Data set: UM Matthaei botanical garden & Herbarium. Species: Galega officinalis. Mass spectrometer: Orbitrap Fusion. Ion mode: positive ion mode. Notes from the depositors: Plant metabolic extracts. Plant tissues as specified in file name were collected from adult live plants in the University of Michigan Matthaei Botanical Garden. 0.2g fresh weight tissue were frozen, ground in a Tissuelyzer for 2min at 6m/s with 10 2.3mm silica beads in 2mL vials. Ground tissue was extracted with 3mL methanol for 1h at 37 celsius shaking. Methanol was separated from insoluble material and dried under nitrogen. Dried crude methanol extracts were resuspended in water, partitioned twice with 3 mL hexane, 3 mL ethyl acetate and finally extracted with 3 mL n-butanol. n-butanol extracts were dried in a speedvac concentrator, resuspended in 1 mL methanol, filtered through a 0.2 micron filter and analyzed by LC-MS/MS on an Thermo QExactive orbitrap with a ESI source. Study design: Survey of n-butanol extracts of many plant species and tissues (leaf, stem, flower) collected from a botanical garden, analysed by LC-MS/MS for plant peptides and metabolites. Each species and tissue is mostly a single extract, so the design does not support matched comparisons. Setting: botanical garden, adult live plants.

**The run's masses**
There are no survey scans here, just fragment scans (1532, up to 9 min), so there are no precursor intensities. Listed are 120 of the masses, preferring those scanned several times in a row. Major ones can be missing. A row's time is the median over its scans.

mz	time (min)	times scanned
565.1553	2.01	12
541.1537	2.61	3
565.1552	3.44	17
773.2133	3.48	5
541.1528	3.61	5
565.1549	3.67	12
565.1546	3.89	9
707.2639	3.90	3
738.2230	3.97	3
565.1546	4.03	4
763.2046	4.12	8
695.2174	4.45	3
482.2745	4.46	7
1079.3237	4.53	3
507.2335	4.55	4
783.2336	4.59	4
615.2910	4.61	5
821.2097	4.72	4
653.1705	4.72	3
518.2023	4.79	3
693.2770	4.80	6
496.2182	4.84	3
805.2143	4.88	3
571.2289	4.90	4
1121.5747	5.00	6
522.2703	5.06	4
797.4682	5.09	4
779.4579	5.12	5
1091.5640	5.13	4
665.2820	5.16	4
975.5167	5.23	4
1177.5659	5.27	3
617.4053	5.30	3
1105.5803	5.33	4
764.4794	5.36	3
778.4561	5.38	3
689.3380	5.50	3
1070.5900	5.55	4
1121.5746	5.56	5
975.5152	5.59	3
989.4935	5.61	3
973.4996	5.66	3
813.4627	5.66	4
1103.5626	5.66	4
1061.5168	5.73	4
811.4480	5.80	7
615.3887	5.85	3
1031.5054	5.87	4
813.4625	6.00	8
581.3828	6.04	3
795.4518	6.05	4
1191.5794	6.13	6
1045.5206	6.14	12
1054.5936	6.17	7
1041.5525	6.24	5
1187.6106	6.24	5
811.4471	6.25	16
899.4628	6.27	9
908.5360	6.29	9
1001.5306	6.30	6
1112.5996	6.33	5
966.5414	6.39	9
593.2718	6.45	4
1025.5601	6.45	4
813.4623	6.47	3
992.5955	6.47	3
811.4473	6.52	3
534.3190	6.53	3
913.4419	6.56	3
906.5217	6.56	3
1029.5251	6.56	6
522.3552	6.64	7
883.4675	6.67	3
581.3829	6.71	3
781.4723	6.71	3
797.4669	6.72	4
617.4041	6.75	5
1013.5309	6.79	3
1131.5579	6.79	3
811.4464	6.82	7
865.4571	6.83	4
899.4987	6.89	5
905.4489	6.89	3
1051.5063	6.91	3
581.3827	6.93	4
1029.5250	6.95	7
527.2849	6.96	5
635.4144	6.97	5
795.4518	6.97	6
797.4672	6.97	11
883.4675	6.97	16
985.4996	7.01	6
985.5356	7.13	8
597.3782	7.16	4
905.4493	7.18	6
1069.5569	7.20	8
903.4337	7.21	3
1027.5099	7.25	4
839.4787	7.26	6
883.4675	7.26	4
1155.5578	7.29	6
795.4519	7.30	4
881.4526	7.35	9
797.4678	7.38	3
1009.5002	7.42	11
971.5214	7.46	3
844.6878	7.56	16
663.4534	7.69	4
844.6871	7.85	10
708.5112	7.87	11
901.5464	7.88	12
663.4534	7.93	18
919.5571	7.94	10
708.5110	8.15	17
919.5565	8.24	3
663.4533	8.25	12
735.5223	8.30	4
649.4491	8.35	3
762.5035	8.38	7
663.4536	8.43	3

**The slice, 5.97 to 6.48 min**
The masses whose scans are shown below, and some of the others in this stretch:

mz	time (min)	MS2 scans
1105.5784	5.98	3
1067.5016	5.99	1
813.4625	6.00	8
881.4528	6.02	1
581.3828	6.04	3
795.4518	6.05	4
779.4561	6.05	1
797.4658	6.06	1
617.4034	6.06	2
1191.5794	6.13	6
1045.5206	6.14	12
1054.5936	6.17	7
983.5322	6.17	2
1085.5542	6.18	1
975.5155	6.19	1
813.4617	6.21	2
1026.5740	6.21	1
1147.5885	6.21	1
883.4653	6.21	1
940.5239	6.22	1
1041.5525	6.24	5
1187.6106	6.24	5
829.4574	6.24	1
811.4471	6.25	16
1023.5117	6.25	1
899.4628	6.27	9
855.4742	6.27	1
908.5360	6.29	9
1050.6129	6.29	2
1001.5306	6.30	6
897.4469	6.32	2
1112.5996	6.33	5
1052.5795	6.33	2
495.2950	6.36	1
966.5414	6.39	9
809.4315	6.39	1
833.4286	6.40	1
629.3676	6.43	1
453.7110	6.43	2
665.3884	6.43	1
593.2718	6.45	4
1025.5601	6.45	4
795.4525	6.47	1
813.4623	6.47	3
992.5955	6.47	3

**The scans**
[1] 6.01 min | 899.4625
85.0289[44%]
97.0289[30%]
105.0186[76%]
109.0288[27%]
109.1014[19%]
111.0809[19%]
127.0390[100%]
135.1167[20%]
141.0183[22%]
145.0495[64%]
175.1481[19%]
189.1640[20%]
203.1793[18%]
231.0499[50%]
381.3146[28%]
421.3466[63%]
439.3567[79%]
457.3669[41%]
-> The ion is C45H71O18+.
Peak assignments:
- m/z 457.3669 C30H49O3+
- m/z 439.3567 C30H47O2+
- m/z 421.3466 C30H45O+
- m/z 381.3146 C27H41O+
- m/z 231.0499 C9H11O7+
- m/z 203.1793 C15H23+
- m/z 189.1640 C14H21+
- m/z 175.1481 C13H19+
- m/z 145.0495 C6H9O4+
- m/z 141.0183 C6H5O4+
- m/z 135.1167 C10H15+
- m/z 127.0390 C6H7O3+
- m/z 111.0809 C7H11O+
- m/z 109.1014 C8H13+
- m/z 109.0288 C6H5O2+
- m/z 105.0186 C3H5O4+
- m/z 97.0289 C5H5O2+
- m/z 85.0289 C4H5O2+

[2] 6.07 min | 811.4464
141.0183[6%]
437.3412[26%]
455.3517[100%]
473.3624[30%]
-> C42H67O15+; most likely C42H66O15 as [M+H]+. No structure assigned.
Ranked candidates for C42H66O15 [M+H]+:
- Azukisaponin III, CC1(C(=O)O)CCC2(C)CCC3(C)C(=CCC4C5(C)CCC(OC6OC(C(=O)O)C(O)C(O)C6OC6OC(CO)C(O)C(O)C6O)C(C)(CO)C5CCC43C)C2C1 10%
- other 90%
Peak assignments:
- m/z 473.3624 C30H49O4+
- m/z 455.3517 C30H47O3+
- m/z 437.3412 C30H45O2+
- m/z 141.0183 C6H5O4+

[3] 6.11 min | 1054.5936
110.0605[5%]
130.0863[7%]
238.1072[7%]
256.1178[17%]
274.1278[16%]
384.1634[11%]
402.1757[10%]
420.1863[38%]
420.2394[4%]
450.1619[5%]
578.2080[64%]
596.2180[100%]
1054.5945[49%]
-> Fragments with one fitting formula: 130.0863 C6H12NO2+, 110.0605 C6H8NO+.

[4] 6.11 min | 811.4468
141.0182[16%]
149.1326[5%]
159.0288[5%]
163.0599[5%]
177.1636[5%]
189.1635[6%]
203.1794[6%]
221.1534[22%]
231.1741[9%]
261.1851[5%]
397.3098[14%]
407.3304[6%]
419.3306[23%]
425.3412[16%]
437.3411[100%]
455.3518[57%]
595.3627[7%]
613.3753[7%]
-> C42H67O15+; most likely C42H66O15 as [M+H]+. No structure assigned.
Ranked candidates for C42H66O15 [M+H]+:
- Azukisaponin III, CC1(C(=O)O)CCC2(C)CCC3(C)C(=CCC4C5(C)CCC(OC6OC(C(=O)O)C(O)C(O)C6OC6OC(CO)C(O)C(O)C6O)C(C)(CO)C5CCC43C)C2C1 12%
- other 88%
Peak assignments:
- m/z 613.3753 C36H53O8+
- m/z 455.3518 C30H47O3+
- m/z 437.3411 C30H45O2+
- m/z 425.3412 C29H45O2+
- m/z 419.3306 C30H43O+
- m/z 407.3304 C29H43O+
- m/z 397.3098 C27H41O2+
- m/z 261.1851 C17H25O2+
- m/z 231.1741 C16H23O+
- m/z 221.1534 C14H21O2+
- m/z 203.1794 C15H23+
- m/z 189.1635 C14H21+
- m/z 177.1636 C13H21+
- m/z 163.0599 C6H11O5+
- m/z 159.0288 C6H7O5+
- m/z 141.0182 C6H5O4+

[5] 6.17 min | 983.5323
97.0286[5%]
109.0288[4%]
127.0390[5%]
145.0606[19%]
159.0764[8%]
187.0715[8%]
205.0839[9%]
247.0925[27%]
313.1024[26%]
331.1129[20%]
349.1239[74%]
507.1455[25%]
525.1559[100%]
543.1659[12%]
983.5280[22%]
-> Fragments with one fitting formula: 159.0764 C6H11N2O3+, 145.0606 C5H9N2O3+, 127.0390 C6H7O3+.

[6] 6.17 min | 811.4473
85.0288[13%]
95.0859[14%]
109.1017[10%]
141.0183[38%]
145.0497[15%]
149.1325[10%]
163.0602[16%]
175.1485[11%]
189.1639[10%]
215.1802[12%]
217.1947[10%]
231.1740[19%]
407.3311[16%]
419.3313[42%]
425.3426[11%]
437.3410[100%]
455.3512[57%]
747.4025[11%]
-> C42H67O15+; most likely C42H66O15 as [M+H]+. No structure assigned.
Ranked candidates for C42H66O15 [M+H]+:
- Azukisaponin III, CC1(C(=O)O)CCC2(C)CCC3(C)C(=CCC4C5(C)CCC(OC6OC(C(=O)O)C(O)C(O)C6OC6OC(CO)C(O)C(O)C6O)C(C)(CO)C5CCC43C)C2C1 12%
- other 88%
Peak assignments:
- m/z 455.3512 C30H47O3+
- m/z 437.3410 C30H45O2+
- m/z 425.3426 C29H45O2+
- m/z 419.3313 C30H43O+
- m/z 407.3311 C29H43O+
- m/z 231.1740 C16H23O+
- m/z 217.1947 C16H25+
- m/z 215.1802 C16H23+
- m/z 189.1639 C14H21+
- m/z 175.1485 C13H19+
- m/z 163.0602 C6H11O5+
- m/z 145.0497 C6H9O4+
- m/z 141.0183 C6H5O4+
- m/z 109.1017 C8H13+
- m/z 95.0859 C7H11+
- m/z 85.0288 C4H5O2+

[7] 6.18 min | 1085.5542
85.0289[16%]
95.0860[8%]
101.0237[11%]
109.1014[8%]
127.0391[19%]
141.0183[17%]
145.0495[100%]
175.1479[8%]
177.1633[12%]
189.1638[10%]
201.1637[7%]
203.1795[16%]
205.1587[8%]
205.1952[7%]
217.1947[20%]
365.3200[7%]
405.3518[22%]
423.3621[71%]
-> Tentatively CC1=C(O)C(=O)CC(OC2CC(C)(C)CC3C4=CCC5C6(C)CCC(OC7OC(C(=O)O)C(O)C(O)C7OC7OC(CO)C(O)C(O)C7OC7OC(CO)C(O)C(O)C7O)C(C)(CO)C6CCC5(C)C4(C)CCC23C)O1 or a related isomer (C54H84O22, [M+H]+).
Peak assignments:
- m/z 423.3621 C30H47O+
- m/z 405.3518 C30H45+
- m/z 365.3200 C27H41+
- m/z 217.1947 C16H25+
- m/z 205.1952 C15H25+
- m/z 205.1587 C14H21O+
- m/z 203.1795 C15H23+
- m/z 201.1637 C15H21+
- m/z 189.1638 C14H21+
- m/z 177.1633 C13H21+
- m/z 175.1479 C13H19+
- m/z 145.0495 C6H9O4+
- m/z 141.0183 C6H5O4+
- m/z 127.0391 C6H7O3+
- m/z 109.1014 C8H13+
- m/z 101.0237 C4H5O3+
- m/z 95.0860 C7H11+
- m/z 85.0289 C4H5O2+

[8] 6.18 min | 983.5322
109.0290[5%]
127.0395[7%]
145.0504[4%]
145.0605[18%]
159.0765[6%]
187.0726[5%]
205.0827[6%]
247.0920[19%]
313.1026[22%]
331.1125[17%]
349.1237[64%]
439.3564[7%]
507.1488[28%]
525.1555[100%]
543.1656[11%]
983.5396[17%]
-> Fragments with one fitting formula: 159.0765 C6H11N2O3+, 145.0605 C5H9N2O3+, 127.0395 C6H7O3+, 109.0290 C6H5O2+.

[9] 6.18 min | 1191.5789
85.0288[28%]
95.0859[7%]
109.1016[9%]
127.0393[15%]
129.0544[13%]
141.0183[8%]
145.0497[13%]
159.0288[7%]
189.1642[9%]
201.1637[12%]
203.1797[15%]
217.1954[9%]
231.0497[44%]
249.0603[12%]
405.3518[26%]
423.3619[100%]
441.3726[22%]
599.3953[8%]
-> The ion is C57H91O26+. Likely class: Prenol lipids.
Peak assignments:
- m/z 441.3726 C30H49O2+
- m/z 423.3619 C30H47O+
- m/z 405.3518 C30H45+
- m/z 249.0603 C9H13O8+
- m/z 231.0497 C9H11O7+
- m/z 217.1954 C16H25+
- m/z 203.1797 C15H23+
- m/z 201.1637 C15H21+
- m/z 189.1642 C14H21+
- m/z 159.0288 C6H7O5+
- m/z 145.0497 C6H9O4+
- m/z 141.0183 C6H5O4+
- m/z 129.0544 C6H9O3+
- m/z 127.0393 C6H7O3+
- m/z 109.1016 C8H13+
- m/z 95.0859 C7H11+
- m/z 85.0288 C4H5O2+

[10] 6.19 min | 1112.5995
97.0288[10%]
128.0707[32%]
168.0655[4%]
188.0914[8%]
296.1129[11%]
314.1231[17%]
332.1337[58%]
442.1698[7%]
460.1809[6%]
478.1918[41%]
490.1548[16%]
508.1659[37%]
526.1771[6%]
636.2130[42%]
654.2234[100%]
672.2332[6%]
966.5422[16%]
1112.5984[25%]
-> Losses from the precursor: C6H10O4 to 966.5422. Fragments with one fitting formula: 128.0707 C6H10NO2+, 97.0288 C5H5O2+.

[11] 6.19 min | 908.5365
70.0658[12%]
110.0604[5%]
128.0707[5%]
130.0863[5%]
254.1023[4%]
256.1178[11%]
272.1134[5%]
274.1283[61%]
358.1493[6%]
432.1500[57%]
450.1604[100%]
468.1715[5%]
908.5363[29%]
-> Ion formula probably C48H78NO15+.
Peak assignments:
- m/z 908.5363 C48H78NO15+ (precursor)
- m/z 468.1715 C18H30NO13+
- m/z 450.1604 C18H28NO12+
- m/z 432.1500 C18H26NO11+
- m/z 358.1493 C16H24NO8+
- m/z 274.1283 C12H20NO6+
- m/z 272.1134 C12H18NO6+
- m/z 256.1178 C12H18NO5+
- m/z 254.1023 C12H16NO5+
- m/z 130.0863 C6H12NO2+
- m/z 128.0707 C6H10NO2+
- m/z 110.0604 C6H8NO+
- m/z 70.0658 C4H8N+

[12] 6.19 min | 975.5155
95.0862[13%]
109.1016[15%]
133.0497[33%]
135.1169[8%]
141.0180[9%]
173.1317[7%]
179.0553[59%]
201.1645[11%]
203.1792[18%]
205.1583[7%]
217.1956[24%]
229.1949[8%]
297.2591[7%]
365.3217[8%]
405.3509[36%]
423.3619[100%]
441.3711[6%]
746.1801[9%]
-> C48H79O20+; most likely C48H78O20 as [M+H]+. No structure assigned.
Peak assignments:
- m/z 423.3619 C30H47O+
- m/z 405.3509 C30H45+
- m/z 365.3217 C27H41+
- m/z 297.2591 C22H33+
- m/z 229.1949 C17H25+
- m/z 217.1956 C16H25+
- m/z 205.1583 C14H21O+
- m/z 203.1792 C15H23+
- m/z 201.1645 C15H21+
- m/z 179.0553 C6H11O6+
- m/z 141.0180 C6H5O4+
- m/z 135.1169 C10H15+
- m/z 133.0497 C5H9O4+
- m/z 109.1016 C8H13+
- m/z 95.0862 C7H11+

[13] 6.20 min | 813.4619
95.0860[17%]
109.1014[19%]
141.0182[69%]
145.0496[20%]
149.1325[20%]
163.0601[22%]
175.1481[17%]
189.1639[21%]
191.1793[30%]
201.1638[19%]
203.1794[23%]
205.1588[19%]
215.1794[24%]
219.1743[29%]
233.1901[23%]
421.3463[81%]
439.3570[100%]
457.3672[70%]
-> Tentatively Kudzusaponin SA1, CC1(C)CC2C3=CCC4C5(C)CCC(OC6OC(C(=O)O)C(O)C(O)C6OC6OC(CO)C(O)C(O)C6O)C(C)(CO)C5CCC4(C)C3(C)CCC2(C)C(O)C1O or a related isomer (C42H68O15, [M+H]+).
Ranked candidates for C42H68O15 [M+H]+:
- Kudzusaponin SA1, CC1(C)CC2C3=CCC4C5(C)CCC(OC6OC(C(=O)O)C(O)C(O)C6OC6OC(CO)C(O)C(O)C6O)C(C)(CO)C5CCC4(C)C3(C)CCC2(C)C(O)C1O 16%
- other 84%
Peak assignments:
- m/z 457.3672 C30H49O3+
- m/z 439.3570 C30H47O2+
- m/z 421.3463 C30H45O+
- m/z 233.1901 C16H25O+
- m/z 219.1743 C15H23O+
- m/z 215.1794 C16H23+
- m/z 205.1588 C14H21O+
- m/z 203.1794 C15H23+
- m/z 201.1638 C15H21+
- m/z 191.1793 C14H23+
- m/z 189.1639 C14H21+
- m/z 175.1481 C13H19+
- m/z 163.0601 C6H11O5+
- m/z 145.0496 C6H9O4+
- m/z 141.0182 C6H5O4+
- m/z 109.1014 C8H13+
- m/z 95.0860 C7H11+

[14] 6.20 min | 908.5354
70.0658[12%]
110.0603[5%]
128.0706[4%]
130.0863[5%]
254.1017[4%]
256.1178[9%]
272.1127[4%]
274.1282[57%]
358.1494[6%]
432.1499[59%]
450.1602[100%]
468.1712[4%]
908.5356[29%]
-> Ion formula probably C48H78NO15+.
Peak assignments:
- m/z 908.5356 C48H78NO15+ (precursor)
- m/z 468.1712 C18H30NO13+
- m/z 450.1602 C18H28NO12+
- m/z 432.1499 C18H26NO11+
- m/z 358.1494 C16H24NO8+
- m/z 274.1282 C12H20NO6+
- m/z 272.1127 C12H18NO6+
- m/z 256.1178 C12H18NO5+
- m/z 254.1017 C12H16NO5+
- m/z 130.0863 C6H12NO2+
- m/z 128.0706 C6H10NO2+
- m/z 110.0603 C6H8NO+
- m/z 70.0658 C4H8N+

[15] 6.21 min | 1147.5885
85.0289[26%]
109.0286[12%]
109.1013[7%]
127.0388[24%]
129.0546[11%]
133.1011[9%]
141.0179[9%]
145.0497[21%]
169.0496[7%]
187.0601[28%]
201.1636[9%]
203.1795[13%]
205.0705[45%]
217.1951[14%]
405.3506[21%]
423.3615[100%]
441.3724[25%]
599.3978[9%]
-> Ion formula probably C56H91O24+.
Peak assignments:
- m/z 441.3724 C30H49O2+
- m/z 423.3615 C30H47O+
- m/z 405.3506 C30H45+
- m/z 217.1951 C16H25+
- m/z 205.0705 C8H13O6+
- m/z 203.1795 C15H23+
- m/z 201.1636 C15H21+
- m/z 187.0601 C8H11O5+
- m/z 169.0496 C8H9O4+
- m/z 145.0497 C6H9O4+
- m/z 141.0179 C6H5O4+
- m/z 133.1011 C10H13+
- m/z 129.0546 C6H9O3+
- m/z 127.0388 C6H7O3+
- m/z 109.1013 C8H13+
- m/z 109.0286 C6H5O2+
- m/z 85.0289 C4H5O2+

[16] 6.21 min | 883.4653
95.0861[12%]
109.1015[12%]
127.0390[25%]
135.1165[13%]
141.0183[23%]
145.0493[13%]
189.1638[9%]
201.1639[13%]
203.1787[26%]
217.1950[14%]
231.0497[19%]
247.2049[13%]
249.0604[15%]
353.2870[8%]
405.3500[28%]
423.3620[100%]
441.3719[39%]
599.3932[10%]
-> C45H71O17+; most likely C45H70O17 as [M+H]+. No structure assigned.
Peak assignments:
- m/z 599.3932 C36H55O7+
- m/z 441.3719 C30H49O2+
- m/z 423.3620 C30H47O+
- m/z 249.0604 C9H13O8+
- m/z 231.0497 C9H11O7+
- m/z 217.1950 C16H25+
- m/z 201.1639 C15H21+
- m/z 189.1638 C14H21+
- m/z 145.0493 C6H9O4+
- m/z 141.0183 C6H5O4+
- m/z 135.1165 C10H15+
- m/z 127.0390 C6H7O3+
- m/z 109.1015 C8H13+
- m/z 95.0861 C7H11+

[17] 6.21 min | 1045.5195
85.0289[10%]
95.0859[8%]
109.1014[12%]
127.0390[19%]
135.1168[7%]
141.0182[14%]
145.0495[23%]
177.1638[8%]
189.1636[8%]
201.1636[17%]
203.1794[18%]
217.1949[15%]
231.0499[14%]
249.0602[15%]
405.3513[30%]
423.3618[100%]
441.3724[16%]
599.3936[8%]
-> C51H81O22+; most likely C51H80O22 as [M+H]+. No structure assigned.
Peak assignments:
- m/z 599.3936 C36H55O7+
- m/z 441.3724 C30H49O2+
- m/z 423.3618 C30H47O+
- m/z 405.3513 C30H45+
- m/z 249.0602 C9H13O8+
- m/z 231.0499 C9H11O7+
- m/z 217.1949 C16H25+
- m/z 203.1794 C15H23+
- m/z 201.1636 C15H21+
- m/z 189.1636 C14H21+
- m/z 177.1638 C13H21+
- m/z 145.0495 C6H9O4+
- m/z 141.0182 C6H5O4+
- m/z 135.1168 C10H15+
- m/z 127.0390 C6H7O3+
- m/z 109.1014 C8H13+
- m/z 95.0859 C7H11+
- m/z 85.0289 C4H5O2+

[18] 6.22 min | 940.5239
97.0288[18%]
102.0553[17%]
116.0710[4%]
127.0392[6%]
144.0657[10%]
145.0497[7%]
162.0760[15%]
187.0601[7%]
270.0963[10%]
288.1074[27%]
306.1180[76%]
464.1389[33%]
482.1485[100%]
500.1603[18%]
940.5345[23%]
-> Fragments with one fitting formula: 144.0657 C6H10NO3+, 127.0392 C6H7O3+, 102.0553 C4H8NO2+, 97.0288 C5H5O2+.

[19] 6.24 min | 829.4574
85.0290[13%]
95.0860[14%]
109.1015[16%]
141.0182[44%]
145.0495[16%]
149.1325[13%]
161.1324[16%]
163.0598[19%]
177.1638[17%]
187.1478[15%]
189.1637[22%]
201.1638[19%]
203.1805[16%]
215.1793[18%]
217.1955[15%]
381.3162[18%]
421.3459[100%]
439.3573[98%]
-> C42H69O16+; most likely C42H68O16 as [M+H]+. No structure assigned.
Peak assignments:
- m/z 439.3573 C30H47O2+
- m/z 421.3459 C30H45O+
- m/z 381.3162 C27H41O+
- m/z 217.1955 C16H25+
- m/z 215.1793 C16H23+
- m/z 203.1805 C15H23+
- m/z 201.1638 C15H21+
- m/z 189.1637 C14H21+
- m/z 187.1478 C14H19+
- m/z 177.1638 C13H21+
- m/z 163.0598 C6H11O5+
- m/z 161.1324 C12H17+
- m/z 145.0495 C6H9O4+
- m/z 141.0182 C6H5O4+
- m/z 109.1015 C8H13+
- m/z 95.0860 C7H11+
- m/z 85.0290 C4H5O2+

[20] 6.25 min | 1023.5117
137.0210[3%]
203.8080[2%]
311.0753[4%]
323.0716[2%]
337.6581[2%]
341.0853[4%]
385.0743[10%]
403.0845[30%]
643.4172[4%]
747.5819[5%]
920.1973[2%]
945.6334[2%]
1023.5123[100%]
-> Ion formula probably C50H80NaO20+.
Peak assignments:
- m/z 1023.5123 C50H80NaO20+ (precursor)
- m/z 643.4172 C36H60NaO8+
- m/z 403.0845 C14H20NaO12+
- m/z 385.0743 C14H18NaO11+
- m/z 341.0853 C13H18NaO9+
- m/z 311.0753 C12H16NaO8+
- m/z 137.0210 C5H6NaO3+

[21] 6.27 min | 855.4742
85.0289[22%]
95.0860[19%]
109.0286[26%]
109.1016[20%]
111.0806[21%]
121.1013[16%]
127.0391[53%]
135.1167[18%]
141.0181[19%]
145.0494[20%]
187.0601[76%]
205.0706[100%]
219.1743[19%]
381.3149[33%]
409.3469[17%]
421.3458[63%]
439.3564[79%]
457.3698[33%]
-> C44H71O16+; most likely C44H70O16 as [M+H]+. No structure assigned.
Peak assignments:
- m/z 457.3698 C30H49O3+
- m/z 439.3564 C30H47O2+
- m/z 421.3458 C30H45O+
- m/z 409.3469 C29H45O+
- m/z 381.3149 C27H41O+
- m/z 219.1743 C15H23O+
- m/z 205.0706 C8H13O6+
- m/z 187.0601 C8H11O5+
- m/z 145.0494 C6H9O4+
- m/z 141.0181 C6H5O4+
- m/z 135.1167 C10H15+
- m/z 127.0391 C6H7O3+
- m/z 121.1013 C9H13+
- m/z 111.0806 C7H11O+
- m/z 109.1016 C8H13+
- m/z 109.0286 C6H5O2+
- m/z 95.0860 C7H11+
- m/z 85.0289 C4H5O2+

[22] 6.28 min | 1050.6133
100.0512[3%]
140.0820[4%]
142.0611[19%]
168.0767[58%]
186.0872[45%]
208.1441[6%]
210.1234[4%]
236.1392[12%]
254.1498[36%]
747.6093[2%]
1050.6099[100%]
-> Fragments with one fitting formula: 168.0767 C7H10N3O2+, 142.0611 C5H8N3O2+, 140.0820 C6H10N3O+.

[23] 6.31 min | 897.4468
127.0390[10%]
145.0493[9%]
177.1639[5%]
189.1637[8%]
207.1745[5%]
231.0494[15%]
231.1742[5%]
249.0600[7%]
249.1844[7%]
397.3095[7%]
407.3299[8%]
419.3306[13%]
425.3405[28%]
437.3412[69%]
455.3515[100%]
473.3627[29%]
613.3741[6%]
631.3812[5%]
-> C45H69O18+; most likely C45H68O18 as [M+H]+. No structure assigned.
Peak assignments:
- m/z 613.3741 C36H53O8+
- m/z 473.3627 C30H49O4+
- m/z 455.3515 C30H47O3+
- m/z 437.3412 C30H45O2+
- m/z 425.3405 C29H45O2+
- m/z 419.3306 C30H43O+
- m/z 407.3299 C29H43O+
- m/z 397.3095 C27H41O2+
- m/z 249.1844 C16H25O2+
- m/z 249.0600 C9H13O8+
- m/z 231.1742 C16H23O+
- m/z 231.0494 C9H11O7+
- m/z 207.1745 C14H23O+
- m/z 189.1637 C14H21+
- m/z 177.1639 C13H21+
- m/z 145.0493 C6H9O4+
- m/z 127.0390 C6H7O3+

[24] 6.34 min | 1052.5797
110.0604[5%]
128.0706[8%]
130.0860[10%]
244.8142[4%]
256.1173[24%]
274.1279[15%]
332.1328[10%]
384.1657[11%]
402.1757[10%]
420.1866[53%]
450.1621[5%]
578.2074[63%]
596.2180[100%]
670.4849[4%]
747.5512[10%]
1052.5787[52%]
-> Fragments with one fitting formula: 128.0706 C6H10NO2+, 110.0604 C6H8NO+.

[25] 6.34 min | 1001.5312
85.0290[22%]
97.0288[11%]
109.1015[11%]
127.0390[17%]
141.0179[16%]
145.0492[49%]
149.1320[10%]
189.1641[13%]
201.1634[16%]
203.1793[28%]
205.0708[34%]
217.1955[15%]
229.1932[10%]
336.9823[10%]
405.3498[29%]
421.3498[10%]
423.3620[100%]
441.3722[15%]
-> C50H81O20+; most likely C50H80O20 as [M+H]+. No structure assigned.
Peak assignments:
- m/z 441.3722 C30H49O2+
- m/z 423.3620 C30H47O+
- m/z 217.1955 C16H25+
- m/z 205.0708 C8H13O6+
- m/z 203.1793 C15H23+
- m/z 201.1634 C15H21+
- m/z 189.1641 C14H21+
- m/z 145.0492 C6H9O4+
- m/z 141.0179 C6H5O4+
- m/z 127.0390 C6H7O3+
- m/z 109.1015 C8H13+
- m/z 97.0288 C5H5O2+
- m/z 85.0290 C4H5O2+

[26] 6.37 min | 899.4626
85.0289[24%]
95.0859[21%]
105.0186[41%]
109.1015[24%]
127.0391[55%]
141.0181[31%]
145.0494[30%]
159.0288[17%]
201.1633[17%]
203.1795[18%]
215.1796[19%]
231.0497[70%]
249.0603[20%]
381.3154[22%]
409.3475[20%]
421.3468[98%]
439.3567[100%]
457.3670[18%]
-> C45H71O18+; most likely C45H70O18 as [M+H]+. No structure assigned.
Peak assignments:
- m/z 457.3670 C30H49O3+
- m/z 439.3567 C30H47O2+
- m/z 421.3468 C30H45O+
- m/z 409.3475 C29H45O+
- m/z 381.3154 C27H41O+
- m/z 249.0603 C9H13O8+
- m/z 231.0497 C9H11O7+
- m/z 215.1796 C16H23+
- m/z 203.1795 C15H23+
- m/z 201.1633 C15H21+
- m/z 159.0288 C6H7O5+
- m/z 145.0494 C6H9O4+
- m/z 141.0181 C6H5O4+
- m/z 127.0391 C6H7O3+
- m/z 109.1015 C8H13+
- m/z 105.0186 C3H5O4+
- m/z 95.0859 C7H11+
- m/z 85.0289 C4H5O2+

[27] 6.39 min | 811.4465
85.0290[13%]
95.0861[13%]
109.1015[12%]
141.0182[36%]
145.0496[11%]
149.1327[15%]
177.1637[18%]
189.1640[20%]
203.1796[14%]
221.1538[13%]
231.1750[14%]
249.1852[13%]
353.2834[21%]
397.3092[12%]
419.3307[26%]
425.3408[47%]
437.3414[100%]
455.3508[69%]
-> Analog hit: Cauloside C | CC1(C)CCC2(C(=O)O)CCC3(C)C(=CCC4C5(C)CCC(OC6OCC(O)C(O)C6OC6OC(CO)C(O)C(O)C6O)C(C)(CO)C5CCC43C)C2C1 | [M+H]+ | delta +43.9898 | +CO2. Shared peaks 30, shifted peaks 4. Likely C42H66O15, observed as [M+H]+. The scaffold is a hypothesis.
Peak assignments:
- m/z 455.3508 C30H47O3+
- m/z 437.3414 C30H45O2+
- m/z 425.3408 C29H45O2+
- m/z 397.3092 C27H41O2+
- m/z 249.1852 C16H25O2+
- m/z 221.1538 C14H21O2+
- m/z 203.1796 C15H23+
- m/z 189.1640 C14H21+
- m/z 177.1637 C13H21+
- m/z 145.0496 C6H9O4+
- m/z 141.0182 C6H5O4+
- m/z 109.1015 C8H13+
- m/z 95.0861 C7H11+
- m/z 85.0290 C4H5O2+

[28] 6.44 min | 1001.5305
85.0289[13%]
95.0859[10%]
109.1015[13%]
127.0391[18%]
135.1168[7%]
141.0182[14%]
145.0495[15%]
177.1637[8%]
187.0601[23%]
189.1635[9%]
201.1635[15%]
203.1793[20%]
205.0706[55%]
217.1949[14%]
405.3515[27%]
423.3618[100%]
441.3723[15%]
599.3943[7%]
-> C50H81O20+; most likely C50H80O20 as [M+H]+. No structure assigned.
Peak assignments:
- m/z 599.3943 C36H55O7+
- m/z 441.3723 C30H49O2+
- m/z 423.3618 C30H47O+
- m/z 405.3515 C30H45+
- m/z 217.1949 C16H25+
- m/z 205.0706 C8H13O6+
- m/z 203.1793 C15H23+
- m/z 201.1635 C15H21+
- m/z 189.1635 C14H21+
- m/z 187.0601 C8H11O5+
- m/z 177.1637 C13H21+
- m/z 145.0495 C6H9O4+
- m/z 141.0182 C6H5O4+
- m/z 135.1168 C10H15+
- m/z 127.0391 C6H7O3+
- m/z 109.1015 C8H13+
- m/z 95.0859 C7H11+
- m/z 85.0289 C4H5O2+

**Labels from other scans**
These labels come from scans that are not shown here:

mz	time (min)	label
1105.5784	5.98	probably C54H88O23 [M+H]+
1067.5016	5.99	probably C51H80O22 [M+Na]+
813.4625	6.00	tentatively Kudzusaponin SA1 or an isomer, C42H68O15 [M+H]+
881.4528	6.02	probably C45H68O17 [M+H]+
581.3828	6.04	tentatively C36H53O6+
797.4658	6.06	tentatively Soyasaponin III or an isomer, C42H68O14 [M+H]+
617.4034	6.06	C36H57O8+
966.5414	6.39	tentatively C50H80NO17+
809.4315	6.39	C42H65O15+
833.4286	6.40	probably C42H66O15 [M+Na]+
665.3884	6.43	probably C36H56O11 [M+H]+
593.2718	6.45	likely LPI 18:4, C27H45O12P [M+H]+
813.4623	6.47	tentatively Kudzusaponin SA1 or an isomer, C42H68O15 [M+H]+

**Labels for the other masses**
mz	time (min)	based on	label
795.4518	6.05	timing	probably [M+H-H2O]+ of the molecule that gives 813.4625 (tentatively Kudzusaponin SA1 or an isomer)
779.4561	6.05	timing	probably [M+H-H2O]+ of the molecule that gives 797.4658 (tentatively Soyasaponin III or an isomer)
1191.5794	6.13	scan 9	C57H91O26+
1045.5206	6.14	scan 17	probably C51H80O22 [M+H]+
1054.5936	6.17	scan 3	unassigned
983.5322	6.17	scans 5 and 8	unassigned
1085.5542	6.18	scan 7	tentatively CC1=C(O)C(=O)CC(OC2CC(C)(C)CC3C4=CCC5C6(C)CCC(OC7OC(C(=O)O)C(O)C(O)C7OC7OC(CO)C(O)C(O)C7OC7OC(CO)C(O)C(O)C7O)C(C)(CO)C6CCC5(C)C4(C)CCC23C)O1 or an isomer, C54H84O22 [M+H]+
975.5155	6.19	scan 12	probably C48H78O20 [M+H]+
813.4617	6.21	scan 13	tentatively Kudzusaponin SA1 or an isomer, C42H68O15 [M+H]+
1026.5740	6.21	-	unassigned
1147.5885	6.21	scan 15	tentatively C56H91O24+
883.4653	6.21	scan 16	probably C45H70O17 [M+H]+
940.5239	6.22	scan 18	unassigned
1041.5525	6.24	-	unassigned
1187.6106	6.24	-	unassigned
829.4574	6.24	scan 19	probably C42H68O16 [M+H]+
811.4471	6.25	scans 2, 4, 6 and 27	probably C42H66O15 [M+H]+
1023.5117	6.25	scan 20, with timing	probably [M+Na]+ of the molecule that gives 1001.5306 (C50H80O20)
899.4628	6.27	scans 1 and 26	probably C45H70O18 [M+H]+
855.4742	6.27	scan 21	probably C44H70O16 [M+H]+
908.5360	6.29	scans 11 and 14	tentatively C48H78NO15+
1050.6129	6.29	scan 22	unassigned
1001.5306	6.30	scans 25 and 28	probably C50H80O20 [M+H]+
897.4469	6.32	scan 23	probably C45H68O18 [M+H]+
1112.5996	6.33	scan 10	unassigned
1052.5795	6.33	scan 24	unassigned
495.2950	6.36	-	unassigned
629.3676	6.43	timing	probably [M+H-2H2O]+ of the molecule that gives 665.3884 (C36H56O11)
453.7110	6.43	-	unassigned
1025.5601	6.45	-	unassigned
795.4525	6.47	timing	probably [M+H-H2O]+ of the molecule that gives 813.4623 (tentatively Kudzusaponin SA1 or an isomer)
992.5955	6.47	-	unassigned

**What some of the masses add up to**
- At 6.00 min, 2 masses probably come from one molecule, tentatively Kudzusaponin SA1 or an isomer (C42H68O15): 813.4625 [M+H]+ and 795.4518 [M+H-H2O]+.
- At 6.06 min, 2 masses probably come from one molecule, tentatively Soyasaponin III or an isomer (C42H68O14): 797.4658 [M+H]+ and 779.4561 [M+H-H2O]+.
- At 6.30 min, 2 masses probably come from one molecule, C50H80O20: 1001.5306 [M+H]+ and 1023.5117 [M+Na]+.
- At 6.43 min, 2 masses probably come from one molecule, C36H56O11: 665.3884 [M+H]+ and 629.3676 [M+H-2H2O]+.
- At 6.47 min, 2 masses probably come from one molecule, tentatively Kudzusaponin SA1 or an isomer (C42H68O15): 813.4623 [M+H]+ and 795.4525 [M+H-H2O]+.